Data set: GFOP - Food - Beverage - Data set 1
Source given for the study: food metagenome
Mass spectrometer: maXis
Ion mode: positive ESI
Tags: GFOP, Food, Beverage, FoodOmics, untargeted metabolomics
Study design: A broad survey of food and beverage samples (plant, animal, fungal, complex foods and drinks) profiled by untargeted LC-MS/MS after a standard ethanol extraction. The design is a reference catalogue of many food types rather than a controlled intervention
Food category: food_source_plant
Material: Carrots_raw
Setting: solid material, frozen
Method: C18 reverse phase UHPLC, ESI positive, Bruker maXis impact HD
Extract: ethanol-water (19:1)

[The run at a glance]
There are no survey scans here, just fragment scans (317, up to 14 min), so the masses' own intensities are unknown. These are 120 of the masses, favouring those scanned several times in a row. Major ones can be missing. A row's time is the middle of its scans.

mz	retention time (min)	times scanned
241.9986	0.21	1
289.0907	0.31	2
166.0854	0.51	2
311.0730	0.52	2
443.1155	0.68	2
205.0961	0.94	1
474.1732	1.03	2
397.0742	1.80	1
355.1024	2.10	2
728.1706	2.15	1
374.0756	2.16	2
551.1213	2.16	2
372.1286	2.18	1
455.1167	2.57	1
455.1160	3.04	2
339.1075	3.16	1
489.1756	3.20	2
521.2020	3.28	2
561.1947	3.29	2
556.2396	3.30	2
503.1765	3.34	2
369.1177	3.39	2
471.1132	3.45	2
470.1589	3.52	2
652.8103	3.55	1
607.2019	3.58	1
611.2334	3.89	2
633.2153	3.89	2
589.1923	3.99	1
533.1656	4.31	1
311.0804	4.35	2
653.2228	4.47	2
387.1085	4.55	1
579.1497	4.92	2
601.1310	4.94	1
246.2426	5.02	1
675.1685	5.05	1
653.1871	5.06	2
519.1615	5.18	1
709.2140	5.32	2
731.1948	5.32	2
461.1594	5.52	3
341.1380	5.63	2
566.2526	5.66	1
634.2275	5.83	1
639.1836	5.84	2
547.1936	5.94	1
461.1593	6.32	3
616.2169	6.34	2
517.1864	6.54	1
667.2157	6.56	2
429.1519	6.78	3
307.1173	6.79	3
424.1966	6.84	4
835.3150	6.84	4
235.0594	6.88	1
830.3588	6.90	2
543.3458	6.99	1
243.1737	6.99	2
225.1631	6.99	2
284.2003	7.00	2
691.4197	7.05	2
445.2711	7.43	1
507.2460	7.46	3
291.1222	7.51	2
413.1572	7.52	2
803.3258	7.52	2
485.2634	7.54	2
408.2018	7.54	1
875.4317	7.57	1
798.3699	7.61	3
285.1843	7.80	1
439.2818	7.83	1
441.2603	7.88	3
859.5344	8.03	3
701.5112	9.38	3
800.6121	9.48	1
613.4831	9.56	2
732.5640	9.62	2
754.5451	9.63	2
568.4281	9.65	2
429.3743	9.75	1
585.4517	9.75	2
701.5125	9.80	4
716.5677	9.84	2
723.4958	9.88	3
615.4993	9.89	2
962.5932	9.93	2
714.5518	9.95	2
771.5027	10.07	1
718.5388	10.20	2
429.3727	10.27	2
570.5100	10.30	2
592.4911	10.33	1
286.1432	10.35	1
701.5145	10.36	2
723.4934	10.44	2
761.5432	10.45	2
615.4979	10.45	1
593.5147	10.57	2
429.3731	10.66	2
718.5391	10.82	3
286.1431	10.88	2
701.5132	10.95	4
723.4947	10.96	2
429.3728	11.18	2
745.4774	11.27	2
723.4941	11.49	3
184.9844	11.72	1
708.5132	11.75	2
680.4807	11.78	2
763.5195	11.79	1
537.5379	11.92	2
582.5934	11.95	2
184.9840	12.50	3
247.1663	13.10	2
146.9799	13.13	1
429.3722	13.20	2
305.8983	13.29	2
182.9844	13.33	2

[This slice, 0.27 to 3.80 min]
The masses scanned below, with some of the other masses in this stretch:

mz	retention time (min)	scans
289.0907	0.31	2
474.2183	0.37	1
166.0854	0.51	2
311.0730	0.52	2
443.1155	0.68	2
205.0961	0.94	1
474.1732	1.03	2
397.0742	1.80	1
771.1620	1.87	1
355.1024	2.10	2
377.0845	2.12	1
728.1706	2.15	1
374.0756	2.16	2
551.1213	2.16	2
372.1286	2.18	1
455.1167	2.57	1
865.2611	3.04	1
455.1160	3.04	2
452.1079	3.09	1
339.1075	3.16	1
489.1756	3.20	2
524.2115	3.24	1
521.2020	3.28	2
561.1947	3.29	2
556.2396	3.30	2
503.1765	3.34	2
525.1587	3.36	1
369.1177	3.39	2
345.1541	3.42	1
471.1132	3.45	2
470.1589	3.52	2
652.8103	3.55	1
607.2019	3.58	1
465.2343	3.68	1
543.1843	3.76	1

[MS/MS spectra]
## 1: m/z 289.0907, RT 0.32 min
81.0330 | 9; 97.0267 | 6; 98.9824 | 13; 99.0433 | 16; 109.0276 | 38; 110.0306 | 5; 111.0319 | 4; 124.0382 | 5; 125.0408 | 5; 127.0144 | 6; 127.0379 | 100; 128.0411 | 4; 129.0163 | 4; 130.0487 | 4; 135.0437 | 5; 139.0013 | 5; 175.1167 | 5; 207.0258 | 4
Ion formula C12H17O8+; adduct and structure open. Confidence 1.00.
Peak formulas, by exact mass:
  81.0330 C5H5O+
  97.0267 C5H5O2+
  99.0433 C5H7O2+
  109.0276 C6H5O2+
  127.0379 C6H7O3+
  135.0437 C8H7O2+

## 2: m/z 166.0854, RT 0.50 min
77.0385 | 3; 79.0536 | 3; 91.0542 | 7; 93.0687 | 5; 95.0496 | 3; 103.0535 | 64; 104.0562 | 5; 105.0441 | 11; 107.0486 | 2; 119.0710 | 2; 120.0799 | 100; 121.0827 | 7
Level 2: Phenylalanine | C9H11NO2 | [M+H]+ | NC(Cc1ccccc1)C(=O)O Isomers are not excluded.
Peak formulas, by exact mass:
  79.0536 C6H7+ (*c1ccccc1)
  91.0542 C7H7+ benzyl/tropylium
  93.0687 C7H9+ (*Cc1ccccc1)
  95.0496 C6H7O+ (loss of C3H5NO)
  103.0535 C8H7+ (loss of CH5NO2)
  120.0799 C8H10N+ phenylalanine immonium

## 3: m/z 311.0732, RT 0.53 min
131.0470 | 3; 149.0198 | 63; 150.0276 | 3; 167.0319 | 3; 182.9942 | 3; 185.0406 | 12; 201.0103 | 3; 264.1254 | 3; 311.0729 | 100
Likely formula C12H16O8 ([M+Na]+, ion C12H16NaO8+). Confidence 0.98.
Peak formulas, by exact mass:
  131.0470 C7H8NaO+
  149.0198 C6H6NaO3+
  167.0319 C8H7O4+
  185.0406 C6H10NaO5+
  311.0729 C12H16NaO8+ (precursor)
Ranked candidates for C12H16O8 [M+Na]+:
  Cc1occc(=O)c1OC1OC(CO)C(O)C(O)C1O (10%)
  Glucosylisomaltol, CC(=O)c1occc1OC1OC(CO)C(O)C(O)C1O (7%)
  none of these (83%)

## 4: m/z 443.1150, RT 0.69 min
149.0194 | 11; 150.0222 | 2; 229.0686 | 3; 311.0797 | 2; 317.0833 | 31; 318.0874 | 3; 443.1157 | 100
[M+Na]+ of C17H24O12; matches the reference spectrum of Cc1occc(=O)c1OC1OC(COC2OCC(O)(CO)C2O)C(O)C(O)C1O. A positional isomer or stereoisomer could give the same spectrum.
Peak formulas, by exact mass:
  149.0194 C6H6NaO3+
  443.1157 C17H24NaO12+ (precursor)

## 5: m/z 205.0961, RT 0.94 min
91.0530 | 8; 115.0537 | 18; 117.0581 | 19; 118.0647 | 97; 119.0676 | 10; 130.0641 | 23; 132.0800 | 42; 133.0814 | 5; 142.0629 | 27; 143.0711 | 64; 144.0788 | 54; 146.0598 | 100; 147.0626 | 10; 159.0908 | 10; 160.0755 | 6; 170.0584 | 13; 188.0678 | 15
Putatively Tryptophan (C11H12N2O2, [M+H]+): NC(Cc1c[nH]c2ccccc12)C(=O)O. Class: Organoheterocyclic compounds > Indoles and derivatives.
Peak formulas, by exact mass:
  91.0530 C7H7+
  115.0537 C9H7+ (loss of C2H6N2O2)
  118.0647 C8H8N+ (*c1c[nH]c2ccccc12)
  130.0641 C9H8N+ indolylmethyl (quinolinium)
  132.0800 C9H10N+ (*Cc1c[nH]c2ccccc12)
  143.0711 C10H9N+•
  146.0598 C9H8NO+ (loss of C2H5NO)
  159.0908 C10H11N2+ tryptophan immonium
  170.0584 C11H8NO+ (loss of H2O + NH3)

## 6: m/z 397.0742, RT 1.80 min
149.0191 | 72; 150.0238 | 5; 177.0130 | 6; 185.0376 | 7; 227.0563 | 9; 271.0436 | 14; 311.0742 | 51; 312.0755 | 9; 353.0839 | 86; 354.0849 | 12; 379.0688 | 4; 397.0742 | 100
Likely formula C15H18O11 ([M+Na]+, ion C15H18NaO11+). Confidence 0.98. Likely class: Organooxygen compounds.
Peak formulas, by exact mass:
  149.0191 C6H6NaO3+
  271.0436 C11H11O8+
  353.0839 C14H18NaO9+ (loss of CO2)
  397.0742 C15H18NaO11+ (precursor)
Ranked candidates for C15H18O11 [M+Na]+:
  Cc1occc(=O)c1OC1OC(COC(=O)CC(=O)O)C(O)C(O)C1O (in silico) (17%)
  Cc1cc(OC2OC(COC(=O)CC(=O)O)C(O)C(O)C2O)cc(=O)o1 (in silico) (3%)
  none of these (80%)

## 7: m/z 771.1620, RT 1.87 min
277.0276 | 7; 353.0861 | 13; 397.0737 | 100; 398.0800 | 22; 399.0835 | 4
Elutes with scan 6, and the two masses fit one molecule, C15H18O11, as [M+Na]+ there and [2M+Na]+ here. The ion is then C30H36NaO22+.
Peak formulas, by exact mass:
  353.0861 C16H17O9+

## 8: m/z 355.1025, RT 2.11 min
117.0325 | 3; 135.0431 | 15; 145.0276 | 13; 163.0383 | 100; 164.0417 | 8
[M+H]+, C16H18O9, O=C(C=Cc1ccc(O)c(O)c1)OC1CC(O)(C(=O)O)CC(O)C1O, Chlorogenic Acid [level 2] The isomer Cryptochlorogenic acid (O=C(C=Cc1ccc(O)c(O)c1)OC1C(O)CC(O)(C(=O)O)CC1O) fits about as well.
Peak formulas, by exact mass:
  117.0325 C8H5O+
  135.0431 C8H7O2+
  145.0276 C9H5O2+
  163.0383 C9H7O3+

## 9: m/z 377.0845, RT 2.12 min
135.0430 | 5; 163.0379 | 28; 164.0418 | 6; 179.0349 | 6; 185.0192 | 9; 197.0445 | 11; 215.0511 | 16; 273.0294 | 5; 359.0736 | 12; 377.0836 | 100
Elutes with scan 8, and the two masses fit one molecule, C16H18O9, as [M+H]+ there and [M+Na]+ here. Chlorogenic Acid, C16H18O9, [M+Na]+, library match (level 2). SMILES O=C(C=Cc1ccc(O)c(O)c1)OC1CC(O)(C(=O)O)CC(O)C1O Regioisomers cannot be ruled out by MS2. Belongs to Organic oxygen compounds > Organooxygen compounds.
Peak formulas, by exact mass:
  163.0379 C9H7O3+ caffeoyl acylium
  185.0192 C9H6NaO3+
  197.0445 C9H9O5+
  215.0511 C7H12NaO6+
  359.0736 C16H16NaO8+ (loss of H2O)
  377.0836 C16H18NaO9+ (precursor)

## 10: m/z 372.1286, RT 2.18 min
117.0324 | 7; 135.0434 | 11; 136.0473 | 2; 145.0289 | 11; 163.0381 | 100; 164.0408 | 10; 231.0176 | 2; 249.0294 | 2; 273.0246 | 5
Comes out with scan 8, and together they fit one molecule, C16H18O9, as [M+H]+ there and [M+NH4]+ here. So this ion is probably C16H22NO9+.
Peak formulas, by exact mass:
  117.0324 C8H5O+
  135.0434 C8H7O2+
  163.0381 C9H7O3+

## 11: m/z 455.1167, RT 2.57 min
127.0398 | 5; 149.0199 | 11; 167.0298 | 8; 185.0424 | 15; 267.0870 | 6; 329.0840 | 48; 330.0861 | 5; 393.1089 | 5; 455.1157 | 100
Level 3: C18H24O12 | [M+Na]+ | Licoagroside B or isomer | Cc1occc(=O)c1OC1OC(COC(=O)CC(C)(O)CC(=O)O)C(O)C(O)C1O.
Peak formulas, by exact mass:
  149.0199 C6H6NaO3+
  185.0424 C8H9O5+
  455.1157 C18H24NaO12+ (precursor)

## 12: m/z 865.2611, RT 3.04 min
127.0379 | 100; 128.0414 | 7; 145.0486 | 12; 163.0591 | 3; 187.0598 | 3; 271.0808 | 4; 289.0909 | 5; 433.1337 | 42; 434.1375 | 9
Ion formula C36H49O24+; adduct and structure open. Confidence 0.98. Likely class: Saccharolipids.
Peak formulas, by exact mass:
  127.0379 C6H7O3+
  145.0486 C6H9O4+
  289.0909 C12H17O8+
  433.1337 C18H25O12+

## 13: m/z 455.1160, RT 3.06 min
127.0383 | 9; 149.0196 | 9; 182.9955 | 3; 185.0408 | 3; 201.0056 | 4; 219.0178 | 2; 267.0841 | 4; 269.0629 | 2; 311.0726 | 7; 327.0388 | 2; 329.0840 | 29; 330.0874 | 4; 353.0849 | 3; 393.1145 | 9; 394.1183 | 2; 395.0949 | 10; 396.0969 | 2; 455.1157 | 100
Level 3: C18H24O12 | [M+Na]+ | Licoagroside B or isomer | Cc1occc(=O)c1OC1OC(COC(=O)CC(C)(O)CC(=O)O)C(O)C(O)C1O.
Peak formulas, by exact mass:
  127.0383 C6H7O3+
  149.0196 C6H6NaO3+
  185.0408 C6H10NaO5+
  393.1145 C17H22NaO9+ (loss of CH2O3)
  455.1157 C18H24NaO12+ (precursor)

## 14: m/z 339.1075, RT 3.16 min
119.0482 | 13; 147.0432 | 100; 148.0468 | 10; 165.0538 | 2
Tentatively 4-P-Coumaroylquinic acid, O=C(C=Cc1ccc(O)cc1)OC1C(O)CC(O)(C(=O)O)CC1O or a related isomer (C16H18O8, [M+H]+). Confidence 0.58.
Peak formulas, by exact mass:
  119.0482 C8H7O+
  147.0432 C9H7O2+

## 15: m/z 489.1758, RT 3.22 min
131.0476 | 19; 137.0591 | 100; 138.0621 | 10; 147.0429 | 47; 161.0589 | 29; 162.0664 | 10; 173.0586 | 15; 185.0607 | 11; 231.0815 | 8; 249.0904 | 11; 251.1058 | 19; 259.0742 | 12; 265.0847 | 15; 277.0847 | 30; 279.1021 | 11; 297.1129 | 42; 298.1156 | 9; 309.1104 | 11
Ion formula C25H29O10+; adduct and structure open. Confidence 0.99.
Peak formulas, by exact mass:
  131.0476 C9H7O+
  137.0591 C8H9O2+
  147.0429 C9H7O2+
  161.0589 C10H9O2+
  173.0586 C11H9O2+
  249.0904 C17H13O2+
  251.1058 C17H15O2+
  259.0742 C18H11O2+
  265.0847 C17H13O3+
  277.0847 C18H13O3+
  309.1104 C19H17O4+

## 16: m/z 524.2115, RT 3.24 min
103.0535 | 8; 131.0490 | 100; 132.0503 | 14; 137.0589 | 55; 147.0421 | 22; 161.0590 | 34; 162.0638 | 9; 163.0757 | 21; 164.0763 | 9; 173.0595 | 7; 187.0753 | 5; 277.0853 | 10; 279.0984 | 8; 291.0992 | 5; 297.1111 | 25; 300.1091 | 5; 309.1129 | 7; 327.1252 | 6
Likely formula C25H30O11 ([M+NH4]+, ion C25H34NO11+). Confidence 0.77.
Peak formulas, by exact mass:
  103.0535 C8H7+
  131.0490 C9H7O+
  137.0589 C8H9O2+
  147.0421 C9H7O2+
  161.0590 C10H9O2+
  163.0757 C10H11O2+
  173.0595 C11H9O2+
  187.0753 C12H11O2+
  277.0853 C18H13O3+
  279.0984 C18H15O3+
  297.1111 C18H17O4+
  327.1252 C12H23O10+
Ranked candidates for C25H30O11 [M+NH4]+:
  CC1C(OC(=O)C=Cc2ccccc2)CC2(O)C(C=O)=COC(OC3OC(CO)C(O)C(O)C3O)C12 (7%)
  COc1cc(C2Oc3c(OC)cc(C=CCO)cc3C2OC2OC(CO)C(O)C(O)C2O)ccc1O (6%)
  none of these (87%)

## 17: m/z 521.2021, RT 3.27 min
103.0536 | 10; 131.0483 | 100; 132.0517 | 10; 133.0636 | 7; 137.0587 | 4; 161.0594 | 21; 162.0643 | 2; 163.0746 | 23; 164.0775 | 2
Ion formula C26H33O11+; adduct and structure open. Confidence 1.00.
Peak formulas, by exact mass:
  103.0536 C8H7+
  131.0483 C9H7O+
  133.0636 C9H9O+
  137.0587 C8H9O2+
  161.0594 C10H9O2+
  163.0746 C10H11O2+

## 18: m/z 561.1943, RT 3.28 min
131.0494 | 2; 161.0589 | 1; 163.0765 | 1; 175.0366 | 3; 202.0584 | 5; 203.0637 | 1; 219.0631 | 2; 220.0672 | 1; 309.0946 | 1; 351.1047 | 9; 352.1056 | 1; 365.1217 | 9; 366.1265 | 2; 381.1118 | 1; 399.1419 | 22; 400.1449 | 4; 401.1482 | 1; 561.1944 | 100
Likely formula C26H34O12 ([M+Na]+, ion C26H34NaO12+). Confidence 0.98.
Peak formulas, by exact mass:
  131.0494 C9H7O+
  161.0589 C10H9O2+
  175.0366 C8H8NaO3+
  202.0584 C10H11NaO3+•
  365.1217 C18H21O8+
  381.1118 C16H22NaO9+
  561.1944 C26H34NaO12+ (precursor)
Ranked candidates for C26H34O12 [M+Na]+:
  Citrusin A, COc1cc(C=CCO)ccc1OC(CO)C(O)c1ccc(OC2OC(CO)C(O)C(O)C2O)c(OC)c1 (45%)
  COc1cc(C(O)C(COC2OC(CO)C(O)C(O)C2O)Oc2ccc(C=CCO)cc2OC)ccc1O (4%)
  COc1ccc(C=CCO)cc1OC(CO)C(O)c1ccc(OC2OC(CO)C(O)C(O)C2O)c(OC)c1 (3%)
  none of these (48%)

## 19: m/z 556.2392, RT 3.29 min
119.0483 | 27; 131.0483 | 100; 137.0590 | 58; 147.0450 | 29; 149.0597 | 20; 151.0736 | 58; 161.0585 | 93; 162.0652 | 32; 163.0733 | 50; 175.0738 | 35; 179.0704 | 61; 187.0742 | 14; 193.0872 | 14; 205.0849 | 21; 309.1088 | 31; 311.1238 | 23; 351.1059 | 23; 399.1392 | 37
Comes out with scan 18, and together they fit one molecule, C26H34O12, as [M+Na]+ there and [M+NH4]+ here. That would make the ion C26H38NO12+.
Peak formulas, by exact mass:
  119.0483 C8H7O+
  131.0483 C9H7O+
  137.0590 C8H9O2+
  149.0597 C9H9O2+
  151.0736 C9H11O2+
  161.0585 C10H9O2+
  163.0733 C10H11O2+
  175.0738 C11H11O2+
  179.0704 C10H11O3+
  187.0742 C12H11O2+
  193.0872 C14H11N+•
  205.0849 C12H13O3+
  351.1059 C17H19O8+
Ranked candidates for C26H34O12 [M+NH4]+:
  COc1ccc(C(OC2OC(CO)C(O)C(O)C2O)C(CO)Oc2ccc(C=CCO)cc2OC)cc1O (6%)
  Citrusin A, COc1cc(C=CCO)ccc1OC(CO)C(O)c1ccc(OC2OC(CO)C(O)C(O)C2O)c(OC)c1 (5%)
  COc1cc(C(OC2OC(CO)C(O)C(O)C2O)C(CO)Oc2ccc(C=CCO)cc2OC)ccc1O (3%)
  none of these (86%)

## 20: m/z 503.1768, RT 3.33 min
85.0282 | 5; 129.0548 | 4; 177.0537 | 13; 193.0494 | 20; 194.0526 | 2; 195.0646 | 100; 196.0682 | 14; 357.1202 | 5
Likely formula C22H30O13 ([M+H]+, ion C22H31O13+). Confidence 0.91.
Peak formulas, by exact mass:
  85.0282 C4H5O2+
  177.0537 C10H9O3+
  193.0494 C10H9O4+
  195.0646 C10H11O4+
Ranked candidates for C22H30O13 [M+H]+:
  C=CC1C2=CCOC(=O)C2=COC1OC1OC(COC2OC(C)C(O)C(O)C2O)C(O)C(O)C1O (in silico) (20%)
  Clemomandshuricoside B, COc1cc(C=CC(=O)OC2OC(COC3OC(C)C(O)C(O)C3O)C(O)C(O)C2O)ccc1O (5%)
  none of these (75%)

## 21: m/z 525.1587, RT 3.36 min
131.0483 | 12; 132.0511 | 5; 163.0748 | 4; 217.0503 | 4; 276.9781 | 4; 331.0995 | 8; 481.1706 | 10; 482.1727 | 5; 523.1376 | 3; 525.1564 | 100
Appears at about the same time as scan 20, and the two masses fit one molecule, C22H30O13, as [M+H]+ there and [M+Na]+ here. So this ion is probably C22H30NaO13+.
Peak formulas, by exact mass:
  131.0483 C9H7O+
  163.0748 C10H11O2+
  276.9781 C6H6NaO11+
  525.1564 C22H30NaO13+ (precursor)

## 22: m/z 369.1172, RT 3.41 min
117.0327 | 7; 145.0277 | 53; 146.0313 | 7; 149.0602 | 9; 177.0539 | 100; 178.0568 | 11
Neutral formula C17H20O9 ([M+H]+); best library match 4-Feruloylquinic acid, SMILES COc1cc(C=CC(=O)OC2C(O)CC(O)(C(=O)O)CC2O)ccc1O. Ambiguous: 3-O-Feruloylquinic acid (COc1cc(C=CC(=O)OC2CC(O)(C(=O)O)CC(O)C2O)ccc1O) fits too.
Peak formulas, by exact mass:
  117.0327 C8H5O+
  145.0277 C9H5O2+
  177.0539 C10H9O3+

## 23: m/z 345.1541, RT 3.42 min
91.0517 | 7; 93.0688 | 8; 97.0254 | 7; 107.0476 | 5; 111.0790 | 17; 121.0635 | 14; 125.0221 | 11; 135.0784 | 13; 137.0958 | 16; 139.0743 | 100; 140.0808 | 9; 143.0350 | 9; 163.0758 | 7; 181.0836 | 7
Ion formula C16H25O8+; adduct and structure open. Confidence 0.92.
Peak formulas, by exact mass:
  93.0688 C7H9+
  107.0476 C7H7O+
  111.0790 C7H11O+
  121.0635 C8H9O+
  125.0221 C6H5O3+
  137.0958 C9H13O+
  139.0743 C8H11O2+

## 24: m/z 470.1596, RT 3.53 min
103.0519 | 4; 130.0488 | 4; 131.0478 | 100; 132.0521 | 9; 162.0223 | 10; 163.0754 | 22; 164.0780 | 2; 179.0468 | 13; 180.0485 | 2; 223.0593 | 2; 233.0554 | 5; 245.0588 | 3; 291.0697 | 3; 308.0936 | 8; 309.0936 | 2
Likely formula C20H27N3O8S ([M+H]+, ion C20H28N3O8S+). Confidence 0.99.
Peak formulas, by exact mass:
  131.0478 C9H7O+
  163.0754 C10H11O2+
  233.0554 C11H9N2O4+
  308.0936 C15H18NO4S+
Ranked candidates for C20H27N3O8S [M+H]+:
  COc1cc(C=CCSCC(NC(=O)CCC(N)C(=O)O)C(=O)NCC(=O)O)ccc1O (23%)
  COc1cc(C=CCNC(CCC(=O)NC(CS)C(=O)NCC(=O)O)C(=O)O)ccc1O (in silico) (5%)
  none of these (72%)

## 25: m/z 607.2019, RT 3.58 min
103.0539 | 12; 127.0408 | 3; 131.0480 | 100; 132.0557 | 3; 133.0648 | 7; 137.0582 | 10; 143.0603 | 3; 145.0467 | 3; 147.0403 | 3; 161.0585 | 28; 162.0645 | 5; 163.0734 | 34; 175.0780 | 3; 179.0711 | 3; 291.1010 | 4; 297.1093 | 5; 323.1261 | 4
Ion formula C29H35O14+; adduct and structure open. Confidence 1.00.
Peak formulas, by exact mass:
  103.0539 C8H7+
  131.0480 C9H7O+
  133.0648 C9H9O+
  137.0582 C8H9O2+
  161.0585 C10H9O2+
  163.0734 C10H11O2+
  291.1010 C19H15O3+
  297.1093 C18H17O4+

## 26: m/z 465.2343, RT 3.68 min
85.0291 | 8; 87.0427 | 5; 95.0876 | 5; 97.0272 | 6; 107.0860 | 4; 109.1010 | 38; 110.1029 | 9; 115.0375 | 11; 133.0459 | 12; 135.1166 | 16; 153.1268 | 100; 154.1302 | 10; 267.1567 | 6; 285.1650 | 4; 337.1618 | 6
Likely formula C21H36O11 ([M+H]+, ion C21H37O11+). Confidence 0.70.
Peak formulas, by exact mass:
  87.0427 C4H7O2+
  97.0272 C5H5O2+
  107.0860 C8H11+
  109.1010 C8H13+
  115.0375 C5H7O3+
  135.1166 C10H15+
  153.1268 C10H17O+
  267.1567 C15H23O4+
  337.1618 C18H25O6+

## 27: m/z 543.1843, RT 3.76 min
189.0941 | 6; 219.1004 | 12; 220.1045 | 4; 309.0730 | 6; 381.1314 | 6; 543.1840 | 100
Likely formula C26H32O11 ([M+Na]+, ion C26H32NaO11+). Confidence 0.78.
Peak formulas, by exact mass:
  219.1004 C13H15O3+
  543.1840 C26H32NaO11+ (precursor)

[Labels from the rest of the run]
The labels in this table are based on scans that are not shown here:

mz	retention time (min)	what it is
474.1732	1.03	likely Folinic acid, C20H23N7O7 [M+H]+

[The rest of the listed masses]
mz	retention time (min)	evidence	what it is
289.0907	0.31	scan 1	C12H17O8+
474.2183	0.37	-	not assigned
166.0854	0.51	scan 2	putatively Phenylalanine, C9H11NO2 [M+H]+
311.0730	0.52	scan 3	probably C12H16O8 [M+Na]+
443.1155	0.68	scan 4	putatively Cc1occc(=O)c1OC1OC(COC2OCC(O)(CO)C2O)C(O)C(O)C1O or an isomer, C17H24O12 [M+Na]+
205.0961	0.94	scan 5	putatively Tryptophan, C11H12N2O2 [M+H]+
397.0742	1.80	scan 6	probably C15H18O11 [M+Na]+
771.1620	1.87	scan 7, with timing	probably [2M+Na]+ of the molecule that gives 397.0742 (C15H18O11)
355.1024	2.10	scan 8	putatively Chlorogenic Acid or an isomer, C16H18O9 [M+H]+
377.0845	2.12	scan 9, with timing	probably [M+Na]+ of the molecule that gives 355.1024 (putatively Chlorogenic Acid or an isomer)
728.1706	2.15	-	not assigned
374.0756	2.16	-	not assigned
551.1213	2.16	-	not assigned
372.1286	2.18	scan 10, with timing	probably [M+NH4]+ of the molecule that gives 355.1024 (putatively Chlorogenic Acid or an isomer)
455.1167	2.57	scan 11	tentatively Licoagroside B or an isomer, C18H24O12 [M+Na]+
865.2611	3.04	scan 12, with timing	probably [2M+H]+ of the molecule that gives 455.1160 (tentatively Licoagroside B or an isomer)
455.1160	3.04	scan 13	tentatively Licoagroside B or an isomer, C18H24O12 [M+Na]+
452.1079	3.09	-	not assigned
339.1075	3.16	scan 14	tentatively 4-P-Coumaroylquinic acid or an isomer, C16H18O8 [M+H]+
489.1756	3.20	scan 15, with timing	probably [M+H-H2O]+ of the molecule that gives 524.2115 (C25H30O11)
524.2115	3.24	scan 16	probably C25H30O11 [M+NH4]+
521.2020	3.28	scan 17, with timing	probably [M+H-H2O]+ of the molecule that gives 556.2396 (C26H34O12)
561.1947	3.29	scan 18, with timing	probably [M+Na]+ of the molecule that gives 556.2396 (C26H34O12)
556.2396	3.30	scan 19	probably C26H34O12 [M+NH4]+
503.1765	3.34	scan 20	probably C22H30O13 [M+H]+
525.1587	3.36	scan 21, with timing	probably [M+Na]+ of the molecule that gives 503.1765 (C22H30O13)
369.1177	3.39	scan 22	putatively 4-Feruloylquinic acid or an isomer, C17H20O9 [M+H]+
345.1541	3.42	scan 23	C16H25O8+
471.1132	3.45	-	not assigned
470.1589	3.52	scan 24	probably C20H27N3O8S [M+H]+
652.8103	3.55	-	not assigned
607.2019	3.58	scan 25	C29H35O14+
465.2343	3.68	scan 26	probably C21H36O11 [M+H]+
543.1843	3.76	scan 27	probably C26H32O11 [M+Na]+

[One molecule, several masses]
- At 1.80 min, 2 masses probably come from one molecule, C15H18O11: 397.0742 [M+Na]+ and 771.1620 [2M+Na]+.
- At 2.10 min, 3 masses probably come from one molecule, putatively Chlorogenic Acid or an isomer (C16H18O9): 355.1024 [M+H]+, 377.0845 [M+Na]+ and 372.1286 [M+NH4]+.
- At 3.04 min, 2 masses probably come from one molecule, tentatively Licoagroside B or an isomer (C18H24O12): 455.1160 [M+Na]+ and 865.2611 [2M+H]+.
- At 3.24 min, 2 masses probably come from one molecule, C25H30O11: 524.2115 [M+NH4]+ and 489.1756 [M+H-H2O]+.
- At 3.30 min, 3 masses probably come from one molecule, C26H34O12: 556.2396 [M+NH4]+, 561.1947 [M+Na]+ and 521.2020 [M+H-H2O]+.
- At 3.34 min, 2 masses probably come from one molecule, C22H30O13: 503.1765 [M+H]+ and 525.1587 [M+Na]+.